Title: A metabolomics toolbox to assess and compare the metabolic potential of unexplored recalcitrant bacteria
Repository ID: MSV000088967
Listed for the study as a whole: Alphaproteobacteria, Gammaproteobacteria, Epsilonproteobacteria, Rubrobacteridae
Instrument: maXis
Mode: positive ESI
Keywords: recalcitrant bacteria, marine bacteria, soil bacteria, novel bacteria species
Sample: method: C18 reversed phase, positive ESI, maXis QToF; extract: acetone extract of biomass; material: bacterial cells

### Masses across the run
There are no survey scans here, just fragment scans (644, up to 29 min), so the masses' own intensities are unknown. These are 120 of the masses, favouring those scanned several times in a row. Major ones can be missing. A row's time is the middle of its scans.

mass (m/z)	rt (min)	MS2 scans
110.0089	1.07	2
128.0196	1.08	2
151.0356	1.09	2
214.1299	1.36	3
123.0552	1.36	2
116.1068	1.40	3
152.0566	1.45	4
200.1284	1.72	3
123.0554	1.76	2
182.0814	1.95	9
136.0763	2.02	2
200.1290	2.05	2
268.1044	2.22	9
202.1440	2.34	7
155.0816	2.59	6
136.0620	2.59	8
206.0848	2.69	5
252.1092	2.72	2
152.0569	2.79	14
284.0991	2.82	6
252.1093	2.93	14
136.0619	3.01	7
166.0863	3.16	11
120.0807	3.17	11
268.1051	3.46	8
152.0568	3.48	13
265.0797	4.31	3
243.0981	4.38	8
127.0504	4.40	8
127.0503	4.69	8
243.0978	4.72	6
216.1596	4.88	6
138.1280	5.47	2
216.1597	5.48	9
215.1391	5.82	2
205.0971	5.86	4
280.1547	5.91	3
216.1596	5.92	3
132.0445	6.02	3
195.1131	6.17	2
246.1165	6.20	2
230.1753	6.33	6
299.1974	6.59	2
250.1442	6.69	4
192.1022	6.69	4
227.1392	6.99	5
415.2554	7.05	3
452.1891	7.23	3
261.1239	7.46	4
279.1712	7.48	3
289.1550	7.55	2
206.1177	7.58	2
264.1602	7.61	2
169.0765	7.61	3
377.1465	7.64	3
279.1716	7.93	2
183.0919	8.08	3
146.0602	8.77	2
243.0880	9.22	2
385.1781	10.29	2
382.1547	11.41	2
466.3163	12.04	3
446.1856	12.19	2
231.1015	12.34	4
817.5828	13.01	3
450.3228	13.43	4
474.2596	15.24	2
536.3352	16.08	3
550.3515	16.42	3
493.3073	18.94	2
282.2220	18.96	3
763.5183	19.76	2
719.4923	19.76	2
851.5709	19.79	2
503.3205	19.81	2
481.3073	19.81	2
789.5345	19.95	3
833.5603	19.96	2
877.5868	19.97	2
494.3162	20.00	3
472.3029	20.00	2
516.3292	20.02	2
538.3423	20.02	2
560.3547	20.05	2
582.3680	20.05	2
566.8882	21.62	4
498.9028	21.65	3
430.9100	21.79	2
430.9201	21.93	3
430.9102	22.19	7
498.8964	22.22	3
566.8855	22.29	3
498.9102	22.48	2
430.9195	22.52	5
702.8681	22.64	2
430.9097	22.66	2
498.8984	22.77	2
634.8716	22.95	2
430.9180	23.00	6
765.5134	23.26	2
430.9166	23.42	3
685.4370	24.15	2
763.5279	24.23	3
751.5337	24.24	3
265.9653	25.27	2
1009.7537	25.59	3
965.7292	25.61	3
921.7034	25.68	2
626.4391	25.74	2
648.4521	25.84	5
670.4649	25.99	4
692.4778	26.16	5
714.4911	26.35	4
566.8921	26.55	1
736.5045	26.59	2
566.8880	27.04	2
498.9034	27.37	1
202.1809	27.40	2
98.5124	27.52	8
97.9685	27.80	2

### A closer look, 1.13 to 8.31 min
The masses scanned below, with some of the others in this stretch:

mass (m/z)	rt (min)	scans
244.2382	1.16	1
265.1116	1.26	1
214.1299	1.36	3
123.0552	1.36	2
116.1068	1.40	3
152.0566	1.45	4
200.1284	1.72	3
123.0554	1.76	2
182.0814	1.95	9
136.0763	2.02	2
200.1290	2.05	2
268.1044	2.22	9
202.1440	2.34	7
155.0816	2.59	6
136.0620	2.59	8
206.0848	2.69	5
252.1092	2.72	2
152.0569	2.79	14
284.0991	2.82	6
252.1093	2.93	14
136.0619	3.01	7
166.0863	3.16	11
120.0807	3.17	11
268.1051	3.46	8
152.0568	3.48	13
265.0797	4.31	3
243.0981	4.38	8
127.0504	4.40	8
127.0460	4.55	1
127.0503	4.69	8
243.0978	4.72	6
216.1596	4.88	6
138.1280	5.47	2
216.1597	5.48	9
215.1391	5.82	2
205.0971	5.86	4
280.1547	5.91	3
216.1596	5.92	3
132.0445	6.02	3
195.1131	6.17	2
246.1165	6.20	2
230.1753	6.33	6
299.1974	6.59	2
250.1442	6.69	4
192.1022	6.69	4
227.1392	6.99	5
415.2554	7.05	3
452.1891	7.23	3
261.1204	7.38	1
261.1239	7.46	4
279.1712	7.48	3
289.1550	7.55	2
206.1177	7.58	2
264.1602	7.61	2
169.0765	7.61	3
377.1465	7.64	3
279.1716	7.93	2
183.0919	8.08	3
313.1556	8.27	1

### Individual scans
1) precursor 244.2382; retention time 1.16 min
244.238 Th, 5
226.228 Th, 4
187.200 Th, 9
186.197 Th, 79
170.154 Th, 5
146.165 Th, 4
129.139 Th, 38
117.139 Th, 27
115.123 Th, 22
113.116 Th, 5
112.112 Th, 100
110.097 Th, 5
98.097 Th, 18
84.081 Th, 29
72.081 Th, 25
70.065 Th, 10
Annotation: C13H30N3O+; most likely C13H29N3O as [M+H]+. No structure assigned.
Peak formulas, by exact mass: 70.065 C4H8N+ (C9H22N2O lost); 72.081 C4H10N+ (C9H20N2O lost); 84.081 C5H10N+ (C8H20N2O lost); 98.097 C6H12N+ (C7H18N2O lost); 110.097 C7H12N+; 112.112 C7H14N+ (C6H16N2O lost); 115.123 C6H15N2+ (C7H15NO lost); 117.139 C6H17N2+ (C7H13NO lost); 129.139 C7H17N2+ (C6H13NO lost); 170.154 C10H20NO+ (C3H10N2 lost); 186.197 C10H24N3+ (C3H6O lost); 226.228 C13H28N3+ (H2O lost); 244.238 C13H30N3O+ (precursor)

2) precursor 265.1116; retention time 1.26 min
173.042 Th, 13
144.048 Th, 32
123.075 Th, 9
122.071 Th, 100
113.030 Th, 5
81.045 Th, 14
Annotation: Composition C12H17N4OS+; not identified further. Class: Diazines.
Peak formulas, by exact mass: 81.045 C4H5N2+ (C8H12N2OS lost); 122.071 C6H8N3+ (C6H9NOS lost); 144.048 C6H10NOS+ (C6H7N3 lost)

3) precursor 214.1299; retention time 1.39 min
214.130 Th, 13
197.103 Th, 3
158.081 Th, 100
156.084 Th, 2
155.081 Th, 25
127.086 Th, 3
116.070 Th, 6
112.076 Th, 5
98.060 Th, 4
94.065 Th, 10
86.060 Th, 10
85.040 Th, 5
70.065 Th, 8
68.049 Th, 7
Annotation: Best ion formula, uncertain: C8H16N5O2+.
Peak formulas, by exact mass: 68.049 C4H6N+ (C4H10N4O2 lost); 70.065 C4H8N+ (C4H8N4O2 lost); 85.040 C3H5N2O+ (C5H11N3O lost); 86.060 C4H8NO+ (C4H8N4O lost); 94.065 C6H8N+ (C2H8N4O2 lost); 112.076 C6H10NO+ (C2H6N4O lost); 116.070 C5H10NO2+ (C3H6N4 lost); 155.081 C7H11N2O2+ (CH5N3 lost); 214.130 C8H16N5O2+ (precursor)

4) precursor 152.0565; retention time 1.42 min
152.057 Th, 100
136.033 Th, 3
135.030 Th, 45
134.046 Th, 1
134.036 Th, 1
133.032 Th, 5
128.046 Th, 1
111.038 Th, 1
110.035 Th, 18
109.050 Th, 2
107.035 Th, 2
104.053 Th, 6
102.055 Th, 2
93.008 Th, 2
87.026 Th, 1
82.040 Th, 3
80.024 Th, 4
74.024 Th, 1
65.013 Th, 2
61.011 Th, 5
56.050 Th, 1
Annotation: Tentative: guanine (C5H5N5O, [M+H]+), N=c1nc(O)c2nc[nH]c2[nH]1, or a close isomer. Ambiguous: Isoguanine (Nc1nc(=O)[nH]c2nc[nH]c12) fits too. (Organoheterocyclic compounds > Imidazopyrimidines).
Peak formulas, by exact mass: 109.050 C4H5N4+ (HNCO lost); 110.035 C4H4N3O+ (CH2N2 lost); 134.046 C5H4N5+ (H2O lost); 135.030 C5H3N4O+ (NH3 lost); 152.057 C5H6N5O+ (precursor)

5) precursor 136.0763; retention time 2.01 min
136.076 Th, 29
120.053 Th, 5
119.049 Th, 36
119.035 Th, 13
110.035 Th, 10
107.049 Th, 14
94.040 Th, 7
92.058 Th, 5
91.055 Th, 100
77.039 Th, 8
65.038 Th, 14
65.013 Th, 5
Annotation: Composition C8H10NO+; not identified further. Possibly formed in the source.
Peak formulas, by exact mass: 65.038 C5H5+ (C3H5NO lost); 77.039 C6H5+ (C2H5NO lost); 91.055 C7H7+ (CH3NO lost); 107.049 C7H7O+ (CH3N lost); 119.049 C8H7O+ (NH3 lost); 136.076 C8H10NO+ (precursor)

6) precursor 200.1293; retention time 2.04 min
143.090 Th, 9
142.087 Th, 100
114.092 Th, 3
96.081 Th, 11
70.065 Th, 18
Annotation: C10H18NO3+; most likely C10H17NO3 as [M+H]+. No structure assigned.
Peak formulas, by exact mass: 70.065 C4H8N+ (C6H10O3 lost); 96.081 C6H10N+ (C4H8O3 lost); 142.087 C7H12NO2+ (C3H6O lost)
Chance of each structure for C10H17NO3 [M+H]+: 0.17 CC(=O)CC(C)N1CCCC1C(=O)O; 0.83 not listed

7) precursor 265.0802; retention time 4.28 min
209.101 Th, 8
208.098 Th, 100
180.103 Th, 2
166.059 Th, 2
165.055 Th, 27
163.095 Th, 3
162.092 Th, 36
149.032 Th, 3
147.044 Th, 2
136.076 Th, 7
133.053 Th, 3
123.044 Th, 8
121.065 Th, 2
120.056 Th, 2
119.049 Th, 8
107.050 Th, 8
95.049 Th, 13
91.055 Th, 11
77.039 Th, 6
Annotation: Composition C10H14N2NaO5+; not identified further. This ion alone may not settle the call. Some main peaks are unassigned, so the spectrum may be mixed.

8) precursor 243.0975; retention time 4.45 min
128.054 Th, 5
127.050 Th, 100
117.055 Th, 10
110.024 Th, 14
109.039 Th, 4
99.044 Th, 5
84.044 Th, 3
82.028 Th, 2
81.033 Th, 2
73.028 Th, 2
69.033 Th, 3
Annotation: Thymidine, C10H14N2O5, [M+H]+, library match (level 2). SMILES Cc1cn(C2CC(O)C(CO)O2)c(=O)[nH]c1=O. Belongs to Nucleosides, nucleotides, and analogues / Pyrimidine nucleosides.
Peak formulas, by exact mass: 69.033 C4H5O+ (C6H10N2O4 lost); 73.028 C3H5O2+ (C7H10N2O3 lost); 81.033 C5H5O+ (C5H10N2O4 lost); 84.044 C4H6NO+ (C6H9NO4 lost); 99.044 C5H7O2+ (C5H8N2O3 lost); 109.039 C5H5N2O+ (C5H10O4 lost); 110.024 C5H4NO2+ (C5H11NO3 lost); 117.055 C5H9O3+ (piece *C1CC(O)C(CO)O1); 127.050 C5H7N2O2+ (piece *n1cc(C)c(=O)[nH]c1=O)

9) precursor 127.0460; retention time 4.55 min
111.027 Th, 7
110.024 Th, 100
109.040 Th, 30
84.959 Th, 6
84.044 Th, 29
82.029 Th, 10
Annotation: No confident match or formula.

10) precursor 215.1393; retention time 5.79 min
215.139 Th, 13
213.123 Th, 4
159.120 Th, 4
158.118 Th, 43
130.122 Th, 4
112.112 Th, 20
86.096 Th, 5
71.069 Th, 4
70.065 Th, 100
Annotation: Tentatively H-Pro-Val-OH, CC(C)C(NC(=O)C1CCCN1)C(=O)O or a related isomer (C10H18N2O3, [M+H]+). Class: Carboxylic acids and derivatives.
Peak formulas, by exact mass: 70.065 C4H8N+ (C6H11NO3 lost); 86.096 C5H12N+ (C5H7NO3 lost); 112.112 C7H14N+ (C3H5NO3 lost); 158.118 C8H16NO2+ (C2H3NO lost); 215.139 C10H19N2O3+ (precursor)

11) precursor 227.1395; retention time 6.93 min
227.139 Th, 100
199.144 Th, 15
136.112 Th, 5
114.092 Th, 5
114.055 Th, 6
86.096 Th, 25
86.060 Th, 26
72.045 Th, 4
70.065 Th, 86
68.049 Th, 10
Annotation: C11H19N2O3+; most likely C11H18N2O3 as [M+H]+. No structure assigned. Class: Carboxylic acids and derivatives.
Peak formulas, by exact mass: 68.049 C4H6N+ (C7H13NO3 lost); 70.065 C4H8N+ (C7H11NO3 lost); 72.045 C3H6NO+ (C8H13NO2 lost); 86.060 C4H8NO+ (C7H11NO2 lost); 86.096 C5H12N+ (C6H7NO3 lost); 114.055 C5H8NO2+ (C6H11NO lost); 114.092 C6H12NO+ (C5H7NO2 lost); 136.112 C9H14N+ (C2H5NO3 lost); 199.144 C10H19N2O2+ (CO lost); 227.139 C11H19N2O3+ (precursor)
Chance of each structure for C11H18N2O3 [M+H]+: 0.08 CC(C)CC1NC(=O)C2C(O)CCN2C1=O; 0.07 cyclo(2-Hydroxy-Pro-Leu), CC(C)CC1NC(=O)C2(O)CCCN2C1=O; 0.85 not listed

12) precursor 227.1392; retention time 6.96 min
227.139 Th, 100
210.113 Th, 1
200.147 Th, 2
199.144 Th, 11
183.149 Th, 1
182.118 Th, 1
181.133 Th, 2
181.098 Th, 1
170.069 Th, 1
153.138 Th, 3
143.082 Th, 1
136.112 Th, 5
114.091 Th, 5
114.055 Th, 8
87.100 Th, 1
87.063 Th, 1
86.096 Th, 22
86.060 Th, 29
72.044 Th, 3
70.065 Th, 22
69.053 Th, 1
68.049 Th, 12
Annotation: Putatively cyclo(L-Leu-L-4-Hyp) (C11H18N2O3, [M+H]+): CC(C)CC1NC(=O)C2CC(O)CN2C1=O Stereochemistry is not determined. Compound class: Organic acids and derivatives > Carboxylic acids and derivatives.
Peak formulas, by exact mass: 68.049 C4H6N+ (C7H13NO3 lost); 70.065 C4H8N+ (C7H11NO3 lost); 72.044 C3H6NO+ (C8H13NO2 lost); 86.060 C4H8NO+ (C7H11NO2 lost); 86.096 C5H12N+ (C6H7NO3 lost); 114.055 C5H8NO2+ (C6H11NO lost); 114.091 C6H12NO+ (C5H7NO2 lost); 136.112 C9H14N+ (C2H5NO3 lost); 143.082 C6H11N2O2+ (C5H8O lost); 153.138 C9H17N2+ (C2H2O3 lost); 181.133 C10H17N2O+ (CH2O2 lost); 182.118 C10H16NO2+ (CH3NO lost); 183.149 C10H19N2O+ (CO2 lost); 199.144 C10H19N2O2+ (CO lost); 210.113 C11H16NO3+ (NH3 lost); 227.139 C11H19N2O3+ (precursor)

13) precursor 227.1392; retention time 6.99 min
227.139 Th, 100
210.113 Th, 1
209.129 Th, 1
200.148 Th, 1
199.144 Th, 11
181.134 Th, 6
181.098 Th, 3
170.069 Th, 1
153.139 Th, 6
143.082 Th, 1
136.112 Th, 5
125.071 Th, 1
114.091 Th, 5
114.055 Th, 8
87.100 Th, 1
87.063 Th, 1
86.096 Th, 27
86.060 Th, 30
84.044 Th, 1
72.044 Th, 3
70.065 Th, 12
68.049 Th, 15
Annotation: cyclo(L-Leu-L-4-Hyp), C11H18N2O3, [M+H]+, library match (level 2). SMILES CC(C)CC1NC(=O)C2CC(O)CN2C1=O Stereochemistry is not determined. (Organic acids and derivatives > Carboxylic acids and derivatives).
Peak formulas, by exact mass: 68.049 C4H6N+ (C7H13NO3 lost); 72.044 C3H6NO+ (C8H13NO2 lost); 86.060 C4H8NO+ (C7H11NO2 lost); 86.096 C5H12N+ (C6H7NO3 lost); 114.055 C5H8NO2+ (C6H11NO lost); 114.091 C6H12NO+ (C5H7NO2 lost); 136.112 C9H14N+ (C2H5NO3 lost); 143.082 C6H11N2O2+ (C5H8O lost); 153.139 C9H17N2+ (C2H2O3 lost); 181.134 C10H17N2O+ (CH2O2 lost); 199.144 C10H19N2O2+ (CO lost); 210.113 C11H16NO3+ (NH3 lost); 227.139 C11H19N2O3+ (precursor)

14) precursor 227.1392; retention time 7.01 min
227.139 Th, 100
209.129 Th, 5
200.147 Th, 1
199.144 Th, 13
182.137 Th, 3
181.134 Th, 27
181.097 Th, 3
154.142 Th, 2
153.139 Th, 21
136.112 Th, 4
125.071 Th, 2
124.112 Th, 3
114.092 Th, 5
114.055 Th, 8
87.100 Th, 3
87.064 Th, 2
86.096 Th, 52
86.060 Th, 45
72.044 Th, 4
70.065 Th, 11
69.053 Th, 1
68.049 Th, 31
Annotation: Composition C11H19N2O3+; not identified further. Class: Carboxylic acids and derivatives.
Peak formulas, by exact mass: 68.049 C4H6N+ (C7H13NO3 lost); 70.065 C4H8N+ (C7H11NO3 lost); 72.044 C3H6NO+ (C8H13NO2 lost); 86.060 C4H8NO+ (C7H11NO2 lost); 86.096 C5H12N+ (C6H7NO3 lost); 114.055 C5H8NO2+ (C6H11NO lost); 114.092 C6H12NO+ (C5H7NO2 lost); 124.112 C8H14N+ (C3H5NO3 lost); 136.112 C9H14N+ (C2H5NO3 lost); 153.139 C9H17N2+ (C2H2O3 lost); 181.097 C9H13N2O2+ (C2H6O lost); 181.134 C10H17N2O+ (CH2O2 lost); 199.144 C10H19N2O2+ (CO lost); 209.129 C11H17N2O2+ (H2O lost); 227.139 C11H19N2O3+ (precursor)

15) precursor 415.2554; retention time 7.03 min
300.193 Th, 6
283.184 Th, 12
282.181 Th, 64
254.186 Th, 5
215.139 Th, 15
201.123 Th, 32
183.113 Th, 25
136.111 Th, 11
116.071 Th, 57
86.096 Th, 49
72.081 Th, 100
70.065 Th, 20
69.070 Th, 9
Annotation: C19H35N4O6+; most likely C19H34N4O6 as [M+H]+. No structure assigned. Class: Polypeptides.
Peak formulas, by exact mass: 69.070 C5H9+; 70.065 C4H8N+; 72.081 C4H10N+; 86.096 C5H12N+; 116.071 C5H10NO2+; 136.111 C9H14N+; 183.113 C9H15N2O2+; 201.123 C9H17N2O3+; 215.139 C10H19N2O3+; 254.186 C13H24N3O2+ (C6H11NO4 lost); 282.181 C14H24N3O3+ (C5H11NO3 lost); 300.193 C14H26N3O4+ (C5H9NO2 lost)
Chance of each structure for C19H34N4O6 [M+H]+: 0.16 CCC(C)C(N)C(=O)NC(CO)C(=O)NC(C(=O)N1CCCC1C(=O)O)C(C)C (in silico); 0.84 not listed

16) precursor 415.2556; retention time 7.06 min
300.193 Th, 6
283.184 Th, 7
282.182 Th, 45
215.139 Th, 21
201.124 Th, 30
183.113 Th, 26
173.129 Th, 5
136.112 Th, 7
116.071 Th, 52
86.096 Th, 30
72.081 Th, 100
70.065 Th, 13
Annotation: C19H35N4O6+; most likely C19H34N4O6 as [M+H]+. No structure assigned. Class: Polypeptides.
Peak formulas, by exact mass: 70.065 C4H8N+; 72.081 C4H10N+; 86.096 C5H12N+; 116.071 C5H10NO2+; 136.112 C9H14N+; 173.129 C8H17N2O2+; 183.113 C9H15N2O2+; 201.124 C9H17N2O3+; 215.139 C10H19N2O3+; 282.182 C14H24N3O3+ (C5H11NO3 lost); 300.193 C14H26N3O4+ (C5H9NO2 lost)
Chance of each structure for C19H34N4O6 [M+H]+: 0.16 CCC(C)C(N)C(=O)NC(CO)C(=O)NC(C(=O)N1CCCC1C(=O)O)C(C)C (in silico); 0.84 not listed

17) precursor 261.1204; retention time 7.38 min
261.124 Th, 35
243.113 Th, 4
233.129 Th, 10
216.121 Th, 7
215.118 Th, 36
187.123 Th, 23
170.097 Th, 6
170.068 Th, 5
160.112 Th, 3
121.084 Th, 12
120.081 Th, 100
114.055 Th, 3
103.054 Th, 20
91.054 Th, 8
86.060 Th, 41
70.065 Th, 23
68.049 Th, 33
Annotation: Low-mass fragments fit 120.081 C8H10N+, 103.054 C8H7+, 91.054 C7H7+, 86.060 C4H8NO+, 70.065 C4H8N+, 68.049 C4H6N+. Possible markers: 120.081 (phenylalanine immonium), 70.065 (proline immonium).

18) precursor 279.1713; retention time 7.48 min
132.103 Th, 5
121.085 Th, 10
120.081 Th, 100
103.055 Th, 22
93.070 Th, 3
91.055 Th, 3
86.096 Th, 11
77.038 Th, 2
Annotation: Tentatively 2-[[(2S)-2-amino-3-phenylpropanoyl]amino]hexanoic acid, CCCCC(NC(=O)C(N)Cc1ccccc1)C(=O)O or a related isomer (C15H22N2O3, [M+H]+). Class: Carboxylic acids and derivatives.
Peak formulas, by exact mass: 86.096 C5H12N+ (C10H11NO3 lost); 103.055 C8H7+ (C7H16N2O3 lost); 120.081 C8H10N+ (C7H13NO3 lost); 132.103 C6H14NO2+ (C9H9NO lost)

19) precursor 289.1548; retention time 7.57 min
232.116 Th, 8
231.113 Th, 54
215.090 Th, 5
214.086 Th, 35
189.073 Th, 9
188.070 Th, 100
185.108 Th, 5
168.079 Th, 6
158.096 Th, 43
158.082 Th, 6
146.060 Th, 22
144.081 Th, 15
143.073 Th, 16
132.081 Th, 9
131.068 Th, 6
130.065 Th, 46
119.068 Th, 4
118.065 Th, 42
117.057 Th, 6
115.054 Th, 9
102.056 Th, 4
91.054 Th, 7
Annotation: C16H20N2O3, [M+H]+: CC(=O)CC(C)NC(Cc1c[nH]c2ccccc12)C(=O)O or an isomer (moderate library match).
Peak formulas, by exact mass: 102.056 C4H8NO2+ (C12H13NO lost); 118.065 C8H8N+ (C8H13NO3 lost); 130.065 C9H8N+ (C7H13NO3 lost); 132.081 C9H10N+ (C7H11NO3 lost); 143.073 C10H9N+•; 144.081 C10H10N+ (C6H11NO3 lost); 146.060 C9H8NO+ (C7H13NO2 lost); 158.096 C11H12N+ (C5H9NO3 lost); 185.108 C12H13N2+ (C4H8O3 lost); 188.070 C11H10NO2+ (C5H11NO lost); 214.086 C13H12NO2+ (C3H9NO lost); 231.113 C13H15N2O2+ (C3H6O lost)

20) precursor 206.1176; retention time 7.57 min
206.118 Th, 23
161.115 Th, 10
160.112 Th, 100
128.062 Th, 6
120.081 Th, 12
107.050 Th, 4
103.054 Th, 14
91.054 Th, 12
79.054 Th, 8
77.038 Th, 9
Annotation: Composition C12H16NO2+; not identified further. Class: Carboxylic acids and derivatives.
Peak formulas, by exact mass: 77.038 C6H5+ (C6H11NO2 lost); 79.054 C6H7+ (C6H9NO2 lost); 91.054 C7H7+ (C5H9NO2 lost); 103.054 C8H7+ (C4H9NO2 lost); 107.050 C7H7O+ (C5H9NO lost); 120.081 C8H10N+ (C4H6O2 lost); 160.112 C11H14N+ (CH2O2 lost); 206.118 C12H16NO2+ (precursor)

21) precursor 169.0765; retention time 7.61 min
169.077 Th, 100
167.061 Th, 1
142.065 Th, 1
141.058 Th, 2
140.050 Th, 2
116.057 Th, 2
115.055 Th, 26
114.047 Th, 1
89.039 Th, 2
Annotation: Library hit: Norharman; C11H8N2; [M+H]+; c1ccc2c(c1)[nH]c1cnccc12. (Organoheterocyclic compounds / Indoles and derivatives).
Peak formulas, by exact mass: 89.039 C7H5+ (C4H4N2 lost); 115.055 C9H7+ (C2H2N2 lost); 140.050 C10H6N+ (CH3N lost); 142.065 C10H8N+ (HCN lost); 169.077 C11H9N2+ (precursor)

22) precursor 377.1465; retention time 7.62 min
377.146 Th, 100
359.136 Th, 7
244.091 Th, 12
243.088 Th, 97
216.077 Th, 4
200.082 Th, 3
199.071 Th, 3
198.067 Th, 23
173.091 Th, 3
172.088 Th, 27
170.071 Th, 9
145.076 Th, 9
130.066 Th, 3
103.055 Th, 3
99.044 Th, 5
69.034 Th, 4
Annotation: Tentative: Riboflavin (C17H20N4O6, [M+H]+), Cc1cc2nc3c(=O)[nH]c(=O)nc-3n(CC(O)C(O)C(O)CO)c2cc1C, or a close isomer. (Pteridines and derivatives).
Peak formulas, by exact mass: 69.034 C4H5O+; 99.044 C5H7O2+; 172.088 C10H10N3+; 198.067 C11H8N3O+ (C6H13NO5 lost); 200.082 C11H10N3O+ (C6H11NO5 lost); 243.088 C12H11N4O2+ (C5H10O4 lost); 359.136 C17H19N4O5+ (H2O lost); 377.146 C17H21N4O6+ (precursor)

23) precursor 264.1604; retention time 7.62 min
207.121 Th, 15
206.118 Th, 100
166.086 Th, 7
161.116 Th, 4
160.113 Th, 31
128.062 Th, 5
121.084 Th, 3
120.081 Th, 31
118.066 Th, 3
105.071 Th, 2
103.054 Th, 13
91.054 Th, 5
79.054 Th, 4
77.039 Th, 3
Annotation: C15H22NO3+; most likely C15H21NO3 as [M+H]+. No structure assigned. Class: Carboxylic acids and derivatives.
Peak formulas, by exact mass: 79.054 C6H7+ (C9H15NO3 lost); 91.054 C7H7+ (C8H15NO3 lost); 103.054 C8H7+ (C7H15NO3 lost); 120.081 C8H10N+ (C7H12O3 lost); 160.113 C11H14N+ (C4H8O3 lost); 166.086 C9H12NO2+ (C6H10O lost); 206.118 C12H16NO2+ (C3H6O lost)
Chance of each structure for C15H21NO3 [M+H]+: 0.11 CC(=O)CC(C)(C)NC(Cc1ccccc1)C(=O)O (in silico); 0.89 not listed

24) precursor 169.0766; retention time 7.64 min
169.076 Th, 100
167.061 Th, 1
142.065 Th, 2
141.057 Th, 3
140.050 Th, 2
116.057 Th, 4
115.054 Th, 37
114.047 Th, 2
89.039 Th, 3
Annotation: Level 2: Norharman | C11H8N2 | [M+H]+ | c1ccc2c(c1)[nH]c1cnccc12. (Indoles and derivatives).
Peak formulas, by exact mass: 89.039 C7H5+ (C4H4N2 lost); 115.054 C9H7+ (C2H2N2 lost); 140.050 C10H6N+ (CH3N lost); 142.065 C10H8N+ (HCN lost); 169.076 C11H9N2+ (precursor)

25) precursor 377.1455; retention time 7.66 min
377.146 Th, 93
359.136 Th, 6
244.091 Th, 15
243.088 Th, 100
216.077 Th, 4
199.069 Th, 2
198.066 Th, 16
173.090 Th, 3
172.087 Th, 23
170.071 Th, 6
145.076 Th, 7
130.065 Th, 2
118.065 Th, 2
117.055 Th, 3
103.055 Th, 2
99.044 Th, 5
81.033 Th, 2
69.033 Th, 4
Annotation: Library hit: Riboflavin; C17H20N4O6; [M+H]+; Cc1cc2nc3c(=O)[nH]c(=O)nc-3n(CC(O)C(O)C(O)CO)c2cc1C. Belongs to Pteridines and derivatives.
Peak formulas, by exact mass: 69.033 C4H5O+; 81.033 C5H5O+; 99.044 C5H7O2+; 117.055 C5H9O3+; 145.076 C9H9N2+; 170.071 C10H8N3+; 172.087 C10H10N3+; 198.066 C11H8N3O+ (C6H13NO5 lost); 216.077 C11H10N3O2+ (C6H11NO4 lost); 377.146 C17H21N4O6+ (precursor)

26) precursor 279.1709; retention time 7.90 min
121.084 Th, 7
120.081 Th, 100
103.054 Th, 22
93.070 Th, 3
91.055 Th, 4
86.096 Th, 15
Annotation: Tentatively 2-[[(2S)-2-amino-3-phenylpropanoyl]amino]hexanoic acid, CCCCC(NC(=O)C(N)Cc1ccccc1)C(=O)O or a related isomer (C15H22N2O3, [M+H]+). Class: Carboxylic acids and derivatives.
Peak formulas, by exact mass: 86.096 C5H12N+ (C10H11NO3 lost); 103.054 C8H7+ (C7H16N2O3 lost); 120.081 C8H10N+ (C7H13NO3 lost)

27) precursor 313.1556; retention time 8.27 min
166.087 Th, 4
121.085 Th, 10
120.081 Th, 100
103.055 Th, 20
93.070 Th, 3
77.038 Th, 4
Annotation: [M+H]+ of C18H20N2O3; probably Phe-Phe, NC(Cc1ccccc1)C(=O)NC(Cc1ccccc1)C(=O)O or a near isomer. Class: Carboxylic acids and derivatives.
Peak formulas, by exact mass: 77.038 C6H5+; 103.055 C8H7+; 120.081 C8H10N+ (C10H11NO3 lost); 166.087 C9H12NO2+ (C9H9NO lost)

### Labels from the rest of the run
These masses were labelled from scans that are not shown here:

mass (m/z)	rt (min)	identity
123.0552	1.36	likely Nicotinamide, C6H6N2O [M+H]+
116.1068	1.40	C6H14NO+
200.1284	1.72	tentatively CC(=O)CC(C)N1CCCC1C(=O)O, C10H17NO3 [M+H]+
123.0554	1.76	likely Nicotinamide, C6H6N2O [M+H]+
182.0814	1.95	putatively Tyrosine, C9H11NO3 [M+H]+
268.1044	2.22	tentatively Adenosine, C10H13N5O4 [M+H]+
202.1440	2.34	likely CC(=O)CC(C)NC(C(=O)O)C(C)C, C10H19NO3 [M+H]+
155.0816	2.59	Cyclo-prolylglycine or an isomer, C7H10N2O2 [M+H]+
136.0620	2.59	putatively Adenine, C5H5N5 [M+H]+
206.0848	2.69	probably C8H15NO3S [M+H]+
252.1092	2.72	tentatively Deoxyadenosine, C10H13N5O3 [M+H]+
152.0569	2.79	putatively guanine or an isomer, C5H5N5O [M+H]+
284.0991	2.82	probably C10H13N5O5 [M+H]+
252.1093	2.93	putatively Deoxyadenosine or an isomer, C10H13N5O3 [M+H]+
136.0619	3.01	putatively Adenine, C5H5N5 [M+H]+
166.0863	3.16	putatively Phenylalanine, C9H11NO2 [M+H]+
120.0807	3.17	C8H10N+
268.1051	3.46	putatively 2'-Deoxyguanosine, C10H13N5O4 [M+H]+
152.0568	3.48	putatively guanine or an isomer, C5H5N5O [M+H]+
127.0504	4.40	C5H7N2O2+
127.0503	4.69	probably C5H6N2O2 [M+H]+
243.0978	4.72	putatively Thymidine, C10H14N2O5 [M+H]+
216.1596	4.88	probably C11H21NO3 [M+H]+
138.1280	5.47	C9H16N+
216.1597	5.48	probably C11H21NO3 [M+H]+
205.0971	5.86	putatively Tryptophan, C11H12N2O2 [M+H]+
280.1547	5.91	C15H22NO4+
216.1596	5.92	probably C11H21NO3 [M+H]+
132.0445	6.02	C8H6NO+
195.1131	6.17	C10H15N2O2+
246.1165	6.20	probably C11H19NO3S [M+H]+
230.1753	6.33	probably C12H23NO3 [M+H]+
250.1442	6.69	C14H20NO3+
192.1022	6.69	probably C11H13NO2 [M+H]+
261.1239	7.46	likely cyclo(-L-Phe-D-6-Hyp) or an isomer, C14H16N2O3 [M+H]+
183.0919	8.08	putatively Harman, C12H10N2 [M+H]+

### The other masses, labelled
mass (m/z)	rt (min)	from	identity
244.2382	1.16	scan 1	probably C13H29N3O [M+H]+
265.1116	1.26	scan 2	C12H17N4OS+
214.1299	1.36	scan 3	tentatively C8H16N5O2+
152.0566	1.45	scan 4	tentatively guanine or an isomer, C5H5N5O [M+H]+
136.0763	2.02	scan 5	C8H10NO+
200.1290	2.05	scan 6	probably C10H17NO3 [M+H]+
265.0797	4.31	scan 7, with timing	probably [M+Na]+ of the molecule that gives 243.0981 (putatively Thymidine)
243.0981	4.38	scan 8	putatively Thymidine, C10H14N2O5 [M+H]+
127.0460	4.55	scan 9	unknown
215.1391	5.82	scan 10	tentatively H-Pro-Val-OH or an isomer, C10H18N2O3 [M+H]+
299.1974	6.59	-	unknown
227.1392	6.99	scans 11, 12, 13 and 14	putatively cyclo(L-Leu-L-4-Hyp) or an isomer, C11H18N2O3 [M+H]+
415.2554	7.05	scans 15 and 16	probably C19H34N4O6 [M+H]+
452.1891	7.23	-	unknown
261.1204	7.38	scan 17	unknown
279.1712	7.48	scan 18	tentatively 2-[[(2S)-2-amino-3-phenylpropanoyl]amino]hexanoic acid or an isomer, C15H22N2O3 [M+H]+
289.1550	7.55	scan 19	tentatively CC(=O)CC(C)NC(Cc1c[nH]c2ccccc12)C(=O)O or an isomer, C16H20N2O3 [M+H]+
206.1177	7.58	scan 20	C12H16NO2+
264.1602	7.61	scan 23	probably C15H21NO3 [M+H]+
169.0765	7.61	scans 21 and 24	putatively Norharman, C11H8N2 [M+H]+
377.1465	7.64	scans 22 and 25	putatively Riboflavin, C17H20N4O6 [M+H]+
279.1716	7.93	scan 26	tentatively 2-[[(2S)-2-amino-3-phenylpropanoyl]amino]hexanoic acid or an isomer, C15H22N2O3 [M+H]+
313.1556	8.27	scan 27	likely Phe-Phe or an isomer, C18H20N2O3 [M+H]+

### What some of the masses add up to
- At 4.38 min, 2 masses probably come from one molecule, putatively Thymidine (C10H14N2O5): 243.0981 [M+H]+ and 265.0797 [M+Na]+.